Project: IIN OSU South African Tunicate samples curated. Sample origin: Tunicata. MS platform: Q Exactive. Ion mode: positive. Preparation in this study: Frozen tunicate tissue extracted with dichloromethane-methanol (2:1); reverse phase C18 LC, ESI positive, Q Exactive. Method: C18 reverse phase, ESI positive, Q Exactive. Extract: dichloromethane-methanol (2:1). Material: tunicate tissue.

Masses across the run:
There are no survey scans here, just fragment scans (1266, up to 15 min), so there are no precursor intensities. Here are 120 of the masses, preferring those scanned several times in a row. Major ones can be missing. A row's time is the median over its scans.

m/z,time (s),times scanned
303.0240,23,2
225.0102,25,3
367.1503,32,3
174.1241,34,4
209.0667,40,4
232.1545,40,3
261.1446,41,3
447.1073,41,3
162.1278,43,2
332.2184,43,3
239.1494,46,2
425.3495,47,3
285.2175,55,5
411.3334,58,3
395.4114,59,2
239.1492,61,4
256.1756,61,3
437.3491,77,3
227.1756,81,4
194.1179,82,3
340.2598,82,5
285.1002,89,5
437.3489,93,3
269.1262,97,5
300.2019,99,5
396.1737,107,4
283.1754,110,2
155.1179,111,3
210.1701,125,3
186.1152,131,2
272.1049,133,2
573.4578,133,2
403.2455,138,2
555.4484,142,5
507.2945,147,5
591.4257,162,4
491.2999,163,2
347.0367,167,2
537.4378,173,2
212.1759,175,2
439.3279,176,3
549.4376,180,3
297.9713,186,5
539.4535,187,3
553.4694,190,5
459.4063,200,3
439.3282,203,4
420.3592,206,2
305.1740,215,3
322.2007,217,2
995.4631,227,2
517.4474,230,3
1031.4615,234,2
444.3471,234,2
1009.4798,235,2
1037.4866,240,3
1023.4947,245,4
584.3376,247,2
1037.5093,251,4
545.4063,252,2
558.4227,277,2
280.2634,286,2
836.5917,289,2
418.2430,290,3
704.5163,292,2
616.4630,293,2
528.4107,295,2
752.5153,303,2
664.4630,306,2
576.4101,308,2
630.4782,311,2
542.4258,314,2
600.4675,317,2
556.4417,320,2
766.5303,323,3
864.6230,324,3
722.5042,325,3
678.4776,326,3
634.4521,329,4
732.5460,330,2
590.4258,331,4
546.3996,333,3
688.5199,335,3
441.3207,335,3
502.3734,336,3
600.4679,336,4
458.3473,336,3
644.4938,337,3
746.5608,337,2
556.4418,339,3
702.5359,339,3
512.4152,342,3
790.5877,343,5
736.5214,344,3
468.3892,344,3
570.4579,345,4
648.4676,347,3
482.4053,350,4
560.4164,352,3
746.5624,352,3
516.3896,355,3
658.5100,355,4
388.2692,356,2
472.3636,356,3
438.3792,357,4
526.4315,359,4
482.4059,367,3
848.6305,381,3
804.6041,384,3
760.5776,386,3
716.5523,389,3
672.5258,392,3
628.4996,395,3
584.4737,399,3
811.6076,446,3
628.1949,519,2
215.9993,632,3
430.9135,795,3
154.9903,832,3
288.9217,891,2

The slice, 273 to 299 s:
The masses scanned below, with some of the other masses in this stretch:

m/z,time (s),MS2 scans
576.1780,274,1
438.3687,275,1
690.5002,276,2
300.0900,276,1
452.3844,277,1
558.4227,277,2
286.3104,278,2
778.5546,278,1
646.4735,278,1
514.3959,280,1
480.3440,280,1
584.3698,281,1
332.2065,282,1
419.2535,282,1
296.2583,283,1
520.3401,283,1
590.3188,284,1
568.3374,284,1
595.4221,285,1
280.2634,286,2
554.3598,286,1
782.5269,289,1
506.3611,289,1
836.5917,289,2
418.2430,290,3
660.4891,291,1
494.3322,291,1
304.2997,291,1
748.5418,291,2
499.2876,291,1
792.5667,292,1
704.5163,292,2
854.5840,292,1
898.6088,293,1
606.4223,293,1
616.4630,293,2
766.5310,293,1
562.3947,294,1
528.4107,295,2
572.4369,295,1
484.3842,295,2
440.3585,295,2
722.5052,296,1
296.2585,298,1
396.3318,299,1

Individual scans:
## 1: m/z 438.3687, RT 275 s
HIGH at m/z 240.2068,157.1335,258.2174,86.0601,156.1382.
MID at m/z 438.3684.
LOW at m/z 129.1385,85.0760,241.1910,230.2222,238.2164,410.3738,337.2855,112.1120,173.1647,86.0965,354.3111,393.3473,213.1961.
Ion C25H48N3O3+, likely [M+H]+ of C25H47N3O3; structure open. Likely class: Fatty Acyls.
Annotated peaks: 438.3684 precursor; 410.3738 C24H48N3O2+ loss of CO; 337.2855 C20H37N2O2+ loss of C5H11NO; 258.2174 C13H28N3O2+ loss of C12H20O; 241.1910 C13H25N2O2+ loss of C12H23NO; 240.2068 C13H26N3O+ loss of C12H22O2; 238.2164 C15H28NO+; 230.2222 C12H28N3O+; 173.1647 C9H21N2O+; 157.1335 C8H17N2O+; 156.1382 C9H18NO+; 129.1385 C7H17N2+; 112.1120 C7H14N+; 86.0601 C4H8NO+; 85.0760 C4H9N2+

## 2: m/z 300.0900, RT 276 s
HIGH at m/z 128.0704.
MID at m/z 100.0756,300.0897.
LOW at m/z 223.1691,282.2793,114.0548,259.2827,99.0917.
Ion C13H18NO5S+, likely [M+H]+ of C13H17NO5S; structure open.
Annotated peaks: 300.0897 precursor; 128.0704 C6H10NO2+ loss of C7H8O3S; 100.0756 C5H10NO+

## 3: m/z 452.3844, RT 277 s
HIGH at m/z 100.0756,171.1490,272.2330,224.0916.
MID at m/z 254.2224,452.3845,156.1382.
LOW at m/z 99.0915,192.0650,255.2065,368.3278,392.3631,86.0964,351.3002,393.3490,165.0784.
The ion is C26H50N3O3+.
Annotated peaks: 452.3845 precursor; 272.2330 C14H30N3O2+ loss of C12H20O; 254.2224 C14H28N3O+ loss of C12H22O2; 171.1490 C9H19N2O+; 156.1382 C9H18NO+; 100.0756 C5H10NO+; 99.0915 C5H11N2+

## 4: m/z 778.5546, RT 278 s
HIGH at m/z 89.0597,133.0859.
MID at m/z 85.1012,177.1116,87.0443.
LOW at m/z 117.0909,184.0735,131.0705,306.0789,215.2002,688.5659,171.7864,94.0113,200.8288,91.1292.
Tentatively CCCCCCCCCOCCOCCOCCOCCOCCOCCOCCOCCOCCOCCOCCOCCOCCOCCO or a related isomer (C37H76O15, [M+NH4]+).
Possible structures for C37H76O15 [M+NH4]+ (probability): 38% CCCCCCCCCOCCOCCOCCOCCOCCOCCOCCOCCOCCOCCOCCOCCOCCOCCO; 62% something else
Annotated peaks: 215.2002 C13H27O2+; 177.1116 C8H17O4+; 133.0859 C6H13O3+; 131.0705 C6H11O3+; 117.0909 C6H13O2+; 89.0597 C4H9O2+; 87.0443 C4H7O2+; 85.1012 C6H13+

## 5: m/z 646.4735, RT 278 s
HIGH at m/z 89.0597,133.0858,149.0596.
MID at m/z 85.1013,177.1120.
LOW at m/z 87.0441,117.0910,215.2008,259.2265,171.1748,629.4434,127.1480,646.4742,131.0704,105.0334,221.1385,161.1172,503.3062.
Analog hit: Polidocanol | CCCCCCCCCCCCOCCOCCOCCOCCOCCOCCOCCOCCOCCO | [M+NH4]+ | delta +46.0055 | +CH2O2. (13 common, 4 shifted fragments) That gives C31H64O12 ([M+NH4]+). Treat the relationship as a lead only.
Annotated peaks: 646.4742 precursor; 629.4434 C31H65O12+ loss of NH3; 259.2265 C15H31O3+; 221.1385 C10H21O5+; 215.2008 C13H27O2+; 177.1120 C8H17O4+; 161.1172 C8H17O3+; 133.0858 C6H13O3+; 131.0704 C6H11O3+; 127.1480 C9H19+; 117.0910 C6H13O2+; 89.0597 C4H9O2+; 87.0441 C4H7O2+; 85.1013 C6H13+

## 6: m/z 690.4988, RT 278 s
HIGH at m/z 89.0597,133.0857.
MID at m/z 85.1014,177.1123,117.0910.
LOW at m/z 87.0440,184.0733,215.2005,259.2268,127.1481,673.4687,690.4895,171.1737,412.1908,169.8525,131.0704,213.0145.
[M+NH4]+ of C33H68O13; best candidate, uncertain: CCCCCCCCCOCCOCCOCCOCCOCCOCCOCCOCCOCCOCCOCCOCCO. Likely class: Organooxygen compounds.
Possible structures for C33H68O13 [M+NH4]+ (probability): 51% CCCCCCCCCOCCOCCOCCOCCOCCOCCOCCOCCOCCOCCOCCOCCO; 49% something else
Annotated peaks: 259.2268 C15H31O3+; 215.2005 C13H27O2+; 177.1123 C8H17O4+; 133.0857 C6H13O3+; 127.1481 C9H19+; 117.0910 C6H13O2+; 89.0597 C4H9O2+; 87.0440 C4H7O2+; 85.1014 C6H13+

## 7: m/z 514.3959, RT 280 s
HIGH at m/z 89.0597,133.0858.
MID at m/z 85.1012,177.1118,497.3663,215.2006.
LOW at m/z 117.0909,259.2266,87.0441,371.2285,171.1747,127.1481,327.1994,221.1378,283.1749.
[M+NH4]+ of C25H52O9; best candidate, uncertain: CCCCCCCCCOCCOCCOCCOCCOCCOCCOCCOCCO. Likely class: Organooxygen compounds.
Possible structures for C25H52O9 [M+NH4]+ (probability): 65% CCCCCCCCCOCCOCCOCCOCCOCCOCCOCCOCCO; 35% something else
Annotated peaks: 497.3663 C25H53O9+ loss of NH3; 371.2285 C16H35O9+ loss of C9H21N; 259.2266 C15H31O3+; 215.2006 C13H27O2+; 177.1118 C8H17O4+; 133.0858 C6H13O3+; 117.0909 C6H13O2+; 89.0597 C4H9O2+; 87.0441 C4H7O2+; 85.1012 C6H13+

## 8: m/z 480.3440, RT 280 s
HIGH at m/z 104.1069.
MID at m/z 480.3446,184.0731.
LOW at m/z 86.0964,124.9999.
The ion is C24H51NO6P+.
Annotated peaks: 480.3446 precursor; 184.0731 C5H15NO4P+; 124.9999 C2H6O4P+; 104.1069 C5H14NO+; 86.0964 C5H12N+

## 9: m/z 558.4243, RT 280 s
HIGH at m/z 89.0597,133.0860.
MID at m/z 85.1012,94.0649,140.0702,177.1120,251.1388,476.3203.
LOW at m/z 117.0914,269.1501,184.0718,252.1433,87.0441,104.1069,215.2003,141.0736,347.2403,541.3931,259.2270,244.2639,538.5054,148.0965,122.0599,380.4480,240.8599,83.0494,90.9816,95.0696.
[M+NH4]+ of C27H56O10; best candidate, uncertain: CCCCCCCCCOCCOCCOCCOCCOCCOCCOCCOCCOCCO.
Possible structures for C27H56O10 [M+NH4]+ (probability): 65% CCCCCCCCCOCCOCCOCCOCCOCCOCCOCCOCCOCCO; 35% something else
Annotated peaks: 541.3931 C27H57O10+ loss of NH3; 259.2270 C15H31O3+; 252.1433 C10H22NO6+; 244.2639 C15H34NO+; 215.2003 C13H27O2+; 177.1120 C8H17O4+; 133.0860 C6H13O3+; 117.0914 C6H13O2+; 89.0597 C4H9O2+; 87.0441 C4H7O2+; 85.1012 C6H13+

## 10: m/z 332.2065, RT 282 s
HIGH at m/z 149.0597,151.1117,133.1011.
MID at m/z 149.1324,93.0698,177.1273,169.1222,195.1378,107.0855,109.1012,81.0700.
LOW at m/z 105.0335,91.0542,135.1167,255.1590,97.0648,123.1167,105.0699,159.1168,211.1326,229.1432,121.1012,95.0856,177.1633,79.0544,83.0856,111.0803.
Formula candidates: C16H30NO6+ 0.74. If C16H30NO6+: assigned product ions: 255.1590 C14H23O4+, 211.1326 C12H19O3+, 195.1378 C12H19O2+, 177.1273 C12H17O+, 169.1222 C10H17O2+, 159.1168 C12H15+, 151.1117 C10H15O+, 149.1324 C11H17+, 149.0597 C9H9O2+, 135.1167 C10H15+, 133.1011 C10H13+, 123.1167 C9H15+, 109.1012 C8H13+, 107.0855 C8H11+, 105.0699 C8H9+, 105.0335 C7H5O+, 97.0648 C6H9O+, 93.0698 C7H9+, 91.0542 C7H7+, 81.0700 C6H9+. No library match.

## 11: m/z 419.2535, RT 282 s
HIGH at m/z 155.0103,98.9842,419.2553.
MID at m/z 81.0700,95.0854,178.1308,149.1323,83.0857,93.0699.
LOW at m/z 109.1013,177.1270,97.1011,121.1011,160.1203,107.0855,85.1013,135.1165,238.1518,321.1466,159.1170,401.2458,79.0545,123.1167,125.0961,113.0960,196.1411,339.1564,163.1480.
The ion is C21H40O6P+.
Annotated peaks: 419.2553 precursor; 401.2458 C21H38O5P+ loss of H2O; 321.1466 C14H26O6P+ loss of C7H14; 177.1270 C12H17O+; 159.1170 C12H15+; 155.0103 C3H8O5P+; 149.1323 C11H17+; 135.1165 C10H15+; 125.0961 C8H13O+; 123.1167 C9H15+; 121.1011 C9H13+; 113.0960 C7H13O+; 109.1013 C8H13+; 107.0855 C8H11+; 98.9842 H4O4P+; 97.1011 C7H13+; 95.0854 C7H11+; 93.0699 C7H9+; 85.1013 C6H13+; 83.0857 C6H11+; 81.0700 C6H9+; 79.0545 C6H7+

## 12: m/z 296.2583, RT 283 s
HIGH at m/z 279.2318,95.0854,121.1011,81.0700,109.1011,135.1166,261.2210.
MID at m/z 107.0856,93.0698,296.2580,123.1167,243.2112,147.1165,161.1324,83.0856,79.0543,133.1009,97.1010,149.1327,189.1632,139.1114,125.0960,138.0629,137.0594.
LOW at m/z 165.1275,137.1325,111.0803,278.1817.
The ion is C18H34NO2+.
Annotated peaks: 296.2580 precursor; 279.2318 C18H31O2+ loss of NH3; 261.2210 C18H29O+ loss of H2O + NH3; 243.2112 C18H27+ loss of 2 H2O + NH3; 165.1275 C11H17O+ loss of C7H17NO; 161.1324 C12H17+; 149.1327 C11H17+ loss of C7H17NO2; 147.1165 C11H15+; 139.1114 C9H15O+ loss of C9H19NO; 137.1325 C10H17+ loss of C8H17NO2; 137.0594 C8H9O2+; 135.1166 C10H15+ loss of C8H19NO2; 133.1009 C10H13+; 125.0960 C8H13O+ loss of C10H21NO; 123.1167 C9H15+ loss of C9H19NO2; 121.1011 C9H13+ loss of C9H21NO2; 111.0803 C7H11O+ loss of C11H23NO; 109.1011 C8H13+ loss of C10H21NO2; 107.0856 C8H11+ loss of C10H23NO2; 97.1010 C7H13+ loss of C11H21NO2; 95.0854 C7H11+; 93.0698 C7H9+; 83.0856 C6H11+; 81.0700 C6H9+; 79.0543 C6H7+

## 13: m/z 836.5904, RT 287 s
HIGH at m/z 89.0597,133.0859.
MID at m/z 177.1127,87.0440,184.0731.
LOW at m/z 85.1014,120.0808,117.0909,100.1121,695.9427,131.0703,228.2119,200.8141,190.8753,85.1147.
Tentatively CCCCCCCCCCOCCOCCOCCOCCOCCOCCOCCOCCOCCOCCOCCOCCOCCOCCOCCO or a related isomer (C40H82O16, [M+NH4]+).
Possible structures for C40H82O16 [M+NH4]+ (probability): 43% CCCCCCCCCCOCCOCCOCCOCCOCCOCCOCCOCCOCCOCCOCCOCCOCCOCCOCCO; 57% something else
Annotated peaks: 177.1127 C8H17O4+; 133.0859 C6H13O3+; 131.0703 C6H11O3+; 117.0909 C6H13O2+; 89.0597 C4H9O2+; 87.0440 C4H7O2+; 85.1014 C6H13+

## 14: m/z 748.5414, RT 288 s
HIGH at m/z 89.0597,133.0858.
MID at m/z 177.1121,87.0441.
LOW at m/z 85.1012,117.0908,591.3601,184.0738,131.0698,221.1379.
Tentatively CCCCCCCCCCOCCOCCOCCOCCOCCOCCOCCOCCOCCOCCOCCOCCOCCO or a related isomer (C36H74O14, [M+NH4]+).
Annotated peaks: 591.3601 C26H55O14+ loss of C10H23N; 177.1121 C8H17O4+; 133.0858 C6H13O3+; 117.0908 C6H13O2+; 89.0597 C4H9O2+; 87.0441 C4H7O2+; 85.1012 C6H13+

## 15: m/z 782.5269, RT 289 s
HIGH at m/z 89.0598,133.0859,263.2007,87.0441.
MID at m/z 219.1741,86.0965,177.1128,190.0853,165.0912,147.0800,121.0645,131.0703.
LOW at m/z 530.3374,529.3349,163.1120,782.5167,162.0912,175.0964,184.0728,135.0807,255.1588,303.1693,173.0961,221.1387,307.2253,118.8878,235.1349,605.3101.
Best ion formula, uncertain: C39H76NO14+.
Annotated peaks: 782.5167 precursor; 307.2253 C19H31O3+; 263.2007 C17H27O2+; 255.1588 C14H23O4+; 221.1387 C10H21O5+; 219.1741 C15H23O+; 190.0853 C11H12NO2+; 177.1128 C8H17O4+; 175.0964 C8H15O4+; 173.0961 C12H13O+; 165.0912 C10H13O2+; 163.1120 C11H15O+; 162.0912 C10H12NO+; 147.0800 C10H11O+; 135.0807 C9H11O+; 133.0859 C6H13O3+; 131.0703 C6H11O3+; 121.0645 C8H9O+; 89.0598 C4H9O2+; 87.0441 C4H7O2+

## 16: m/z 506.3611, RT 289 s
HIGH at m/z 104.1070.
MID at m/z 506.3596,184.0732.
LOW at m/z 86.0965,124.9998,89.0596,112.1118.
Probably LPC O-18:2, C26H52NO6P, as [M+H]+.
Annotated peaks: 506.3596 precursor; 184.0732 C5H15NO4P+; 124.9998 C2H6O4P+; 104.1070 C5H14NO+; 86.0965 C5H12N+

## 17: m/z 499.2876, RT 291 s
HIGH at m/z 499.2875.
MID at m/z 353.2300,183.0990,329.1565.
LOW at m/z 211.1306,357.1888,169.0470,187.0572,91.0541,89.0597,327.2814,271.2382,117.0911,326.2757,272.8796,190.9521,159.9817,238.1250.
Tentatively CCCCCCCC(CC(=O)O)OC(=O)CC(CCCCC)OC1OC(C)C(O)C(O)C1O or a related isomer (C24H44O9, [M+Na]+).
Possible structures for C24H44O9 [M+Na]+ (probability): 14% CCCCCCCC(CC(=O)O)OC(=O)CC(CCCCC)OC1OC(C)C(O)C(O)C1O; 5% CCCCCCCC(CC(=O)OC(CCCCC)CC(=O)O)OC1OC(C)C(O)C(O)C1O (in silico); 81% something else
Annotated peaks: 499.2875 precursor; 353.2300 C18H34NaO5+ loss of C6H10O4; 329.1565 C14H26NaO7+ loss of C10H18O2; 211.1306 C10H20NaO3+; 187.0572 C6H12NaO5+; 183.0990 C8H16NaO3+; 169.0470 C6H10NaO4+; 91.0541 C7H7+; 89.0597 C4H9O2+

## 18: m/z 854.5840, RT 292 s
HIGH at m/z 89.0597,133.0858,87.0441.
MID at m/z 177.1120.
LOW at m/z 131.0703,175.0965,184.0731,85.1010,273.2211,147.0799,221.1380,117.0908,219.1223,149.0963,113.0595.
Tentatively CCCCCCCCCc1ccc(OCCOCCOCCOCCOCCOCCOCCOCCOCCOCCOCCOCCOCCOCCO)cc1 or a related isomer (C43H80O15, [M+NH4]+).
Possible structures for C43H80O15 [M+NH4]+ (probability): 33% CCCCCCCCCc1ccc(OCCOCCOCCOCCOCCOCCOCCOCCOCCOCCOCCOCCOCCOCCO)cc1; 6% CCC(C)CCC(CC)c1ccc(OCCOCCOCCOCCOCCOCCOCCOCCOCCOCCOCCOCCOCCOCCO)cc1; 4% CCCCCCC(C)(C)c1ccc(OCCOCCOCCOCCOCCOCCOCCOCCOCCOCCOCCOCCOCCOCCO)cc1; 57% something else
Annotated peaks: 177.1120 C8H17O4+; 175.0965 C8H15O4+; 133.0858 C6H13O3+; 131.0703 C6H11O3+; 89.0597 C4H9O2+; 87.0441 C4H7O2+; 85.1010 C6H13+

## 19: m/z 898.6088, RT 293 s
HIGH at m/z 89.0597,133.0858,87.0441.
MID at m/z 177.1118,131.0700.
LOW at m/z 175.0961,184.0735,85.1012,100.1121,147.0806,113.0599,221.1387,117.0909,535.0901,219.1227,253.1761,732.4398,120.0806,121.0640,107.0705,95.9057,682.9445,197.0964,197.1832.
Ion C45H88NO16+, likely [M+NH4]+ of C45H84O16; structure open.
Possible structures for C45H84O16 [M+NH4]+ (probability): 44% CCCCCCCCCc1ccc(OCCOCCOCCOCCOCCOCCOCCOCCOCCOCCOCCOCCOCCOCCOCCO)cc1; 7% CCCCCCC(C)(C)c1ccc(OCCOCCOCCOCCOCCOCCOCCOCCOCCOCCOCCOCCOCCOCCOCCO)cc1; 5% CCC(C)CCC(CC)c1ccc(OCCOCCOCCOCCOCCOCCOCCOCCOCCOCCOCCOCCOCCOCCOCCO)cc1; 4% CCCCCCCCCc1ccccc1OCCOCCOCCOCCOCCOCCOCCOCCOCCOCCOCCOCCOCCOCCOCCO; 40% something else
Annotated peaks: 177.1118 C8H17O4+; 175.0961 C8H15O4+; 133.0858 C6H13O3+; 131.0700 C6H11O3+; 89.0597 C4H9O2+; 87.0441 C4H7O2+; 85.1012 C6H13+

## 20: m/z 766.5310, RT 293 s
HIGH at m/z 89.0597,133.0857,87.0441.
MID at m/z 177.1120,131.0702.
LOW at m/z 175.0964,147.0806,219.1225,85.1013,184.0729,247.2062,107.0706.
[M+NH4]+ of C39H72O13; best candidate, uncertain: CCCCCCCCCc1ccc(OCCOCCOCCOCCOCCOCCOCCOCCOCCOCCOCCOCCO)cc1.
Possible structures for C39H72O13 [M+NH4]+ (probability): 54% CCCCCCCCCc1ccc(OCCOCCOCCOCCOCCOCCOCCOCCOCCOCCOCCOCCO)cc1; 46% something else
Annotated peaks: 177.1120 C8H17O4+; 175.0964 C8H15O4+; 133.0857 C6H13O3+; 131.0702 C6H11O3+; 89.0597 C4H9O2+; 87.0441 C4H7O2+

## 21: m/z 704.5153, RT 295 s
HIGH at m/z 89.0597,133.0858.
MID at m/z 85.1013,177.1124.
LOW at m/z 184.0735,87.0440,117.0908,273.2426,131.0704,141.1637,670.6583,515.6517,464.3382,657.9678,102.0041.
Tentatively CCCCCCCCCCOCCOCCOCCOCCOCCOCCOCCOCCOCCOCCOCCOCCO or a related isomer (C34H70O13, [M+NH4]+).
Annotated peaks: 273.2426 C16H33O3+; 177.1124 C8H17O4+; 141.1637 C10H21+; 133.0858 C6H13O3+; 131.0704 C6H11O3+; 117.0908 C6H13O2+; 89.0597 C4H9O2+; 87.0440 C4H7O2+; 85.1013 C6H13+

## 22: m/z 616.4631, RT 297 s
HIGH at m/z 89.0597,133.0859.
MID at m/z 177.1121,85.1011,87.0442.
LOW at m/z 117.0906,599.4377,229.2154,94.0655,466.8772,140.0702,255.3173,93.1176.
Tentatively CCCCCCCCCCOCCOCCOCCOCCOCCOCCOCCOCCOCCOCCO or a related isomer (C30H62O11, [M+NH4]+).
Annotated peaks: 599.4377 C30H63O11+ loss of NH3; 229.2154 C14H29O2+; 177.1121 C8H17O4+; 133.0859 C6H13O3+; 117.0906 C6H13O2+; 89.0597 C4H9O2+; 87.0442 C4H7O2+; 85.1011 C6H13+

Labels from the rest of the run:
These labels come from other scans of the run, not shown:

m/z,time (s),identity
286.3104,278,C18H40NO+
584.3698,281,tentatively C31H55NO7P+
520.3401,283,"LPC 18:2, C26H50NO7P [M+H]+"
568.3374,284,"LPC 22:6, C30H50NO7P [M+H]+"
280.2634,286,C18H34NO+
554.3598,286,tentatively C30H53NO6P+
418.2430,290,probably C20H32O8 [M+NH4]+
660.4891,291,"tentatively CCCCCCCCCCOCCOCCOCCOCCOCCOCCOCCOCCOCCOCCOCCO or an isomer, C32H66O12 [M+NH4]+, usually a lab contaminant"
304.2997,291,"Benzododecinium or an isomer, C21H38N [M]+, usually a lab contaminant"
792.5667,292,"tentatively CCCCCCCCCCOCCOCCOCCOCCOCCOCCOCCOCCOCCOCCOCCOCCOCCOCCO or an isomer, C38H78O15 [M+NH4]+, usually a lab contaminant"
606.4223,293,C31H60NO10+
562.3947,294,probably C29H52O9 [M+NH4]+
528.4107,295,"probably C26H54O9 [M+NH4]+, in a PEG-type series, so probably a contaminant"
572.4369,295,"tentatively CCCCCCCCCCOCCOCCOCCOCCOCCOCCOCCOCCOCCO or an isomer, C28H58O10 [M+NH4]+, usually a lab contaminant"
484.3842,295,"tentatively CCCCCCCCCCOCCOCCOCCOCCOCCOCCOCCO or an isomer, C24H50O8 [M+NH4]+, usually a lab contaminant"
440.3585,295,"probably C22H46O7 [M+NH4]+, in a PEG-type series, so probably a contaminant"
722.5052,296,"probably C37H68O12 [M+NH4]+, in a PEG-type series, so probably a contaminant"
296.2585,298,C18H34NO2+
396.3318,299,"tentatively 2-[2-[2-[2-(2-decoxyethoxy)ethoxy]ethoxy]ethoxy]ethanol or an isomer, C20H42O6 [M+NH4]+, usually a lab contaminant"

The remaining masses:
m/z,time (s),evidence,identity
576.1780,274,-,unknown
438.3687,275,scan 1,probably C25H47N3O3 [M+H]+
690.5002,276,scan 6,"tentatively CCCCCCCCCOCCOCCOCCOCCOCCOCCOCCOCCOCCOCCOCCOCCO, C33H68O13 [M+NH4]+, usually a lab contaminant"
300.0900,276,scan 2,probably C13H17NO5S [M+H]+
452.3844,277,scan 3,C26H50N3O3+
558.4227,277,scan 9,"tentatively CCCCCCCCCOCCOCCOCCOCCOCCOCCOCCOCCOCCO, C27H56O10 [M+NH4]+, usually a lab contaminant"
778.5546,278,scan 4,"tentatively CCCCCCCCCOCCOCCOCCOCCOCCOCCOCCOCCOCCOCCOCCOCCOCCOCCO or an isomer, C37H76O15 [M+NH4]+, usually a lab contaminant"
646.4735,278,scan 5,probably C31H64O12 [M+NH4]+
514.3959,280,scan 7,"tentatively CCCCCCCCCOCCOCCOCCOCCOCCOCCOCCOCCO, C25H52O9 [M+NH4]+, usually a lab contaminant"
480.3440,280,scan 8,C24H51NO6P+
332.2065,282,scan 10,unknown
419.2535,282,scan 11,C21H40O6P+
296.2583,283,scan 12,C18H34NO2+
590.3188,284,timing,probably [M+Na]+ of the molecule that gives 568.3374 (LPC 22:6)
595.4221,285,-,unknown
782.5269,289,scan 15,tentatively C39H76NO14+
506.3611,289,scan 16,"likely LPC O-18:2, C26H52NO6P [M+H]+"
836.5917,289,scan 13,"tentatively CCCCCCCCCCOCCOCCOCCOCCOCCOCCOCCOCCOCCOCCOCCOCCOCCOCCOCCO or an isomer, C40H82O16 [M+NH4]+, usually a lab contaminant"
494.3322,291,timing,probably [M+NH4]+ of the molecule that gives 499.2876 (C24H44O9)
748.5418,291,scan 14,"tentatively CCCCCCCCCCOCCOCCOCCOCCOCCOCCOCCOCCOCCOCCOCCOCCOCCO or an isomer, C36H74O14 [M+NH4]+, usually a lab contaminant"
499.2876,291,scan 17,"tentatively CCCCCCCC(CC(=O)O)OC(=O)CC(CCCCC)OC1OC(C)C(O)C(O)C1O or an isomer, C24H44O9 [M+Na]+"
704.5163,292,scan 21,"tentatively CCCCCCCCCCOCCOCCOCCOCCOCCOCCOCCOCCOCCOCCOCCOCCO or an isomer, C34H70O13 [M+NH4]+, usually a lab contaminant"
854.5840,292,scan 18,"tentatively CCCCCCCCCc1ccc(OCCOCCOCCOCCOCCOCCOCCOCCOCCOCCOCCOCCOCCOCCO)cc1 or an isomer, C43H80O15 [M+NH4]+, usually a lab contaminant"
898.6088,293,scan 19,"probably C45H84O16 [M+NH4]+, in a PEG-type series, so probably a contaminant"
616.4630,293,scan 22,"tentatively CCCCCCCCCCOCCOCCOCCOCCOCCOCCOCCOCCOCCOCCO or an isomer, C30H62O11 [M+NH4]+, usually a lab contaminant"
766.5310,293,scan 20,"tentatively CCCCCCCCCc1ccc(OCCOCCOCCOCCOCCOCCOCCOCCOCCOCCOCCOCCO)cc1, C39H72O13 [M+NH4]+, usually a lab contaminant"

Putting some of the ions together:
- At 284 s, 2 masses probably come from one molecule, LPC 22:6 (C30H50NO7P): 568.3374 [M+H]+ and 590.3188 [M+Na]+.
- At 291 s, 2 masses probably come from one molecule, tentatively CCCCCCCC(CC(=O)O)OC(=O)CC(CCCCC)OC1OC(C)C(O)C(O)C1O or an isomer (C24H44O9): 499.2876 [M+Na]+ and 494.3322 [M+NH4]+.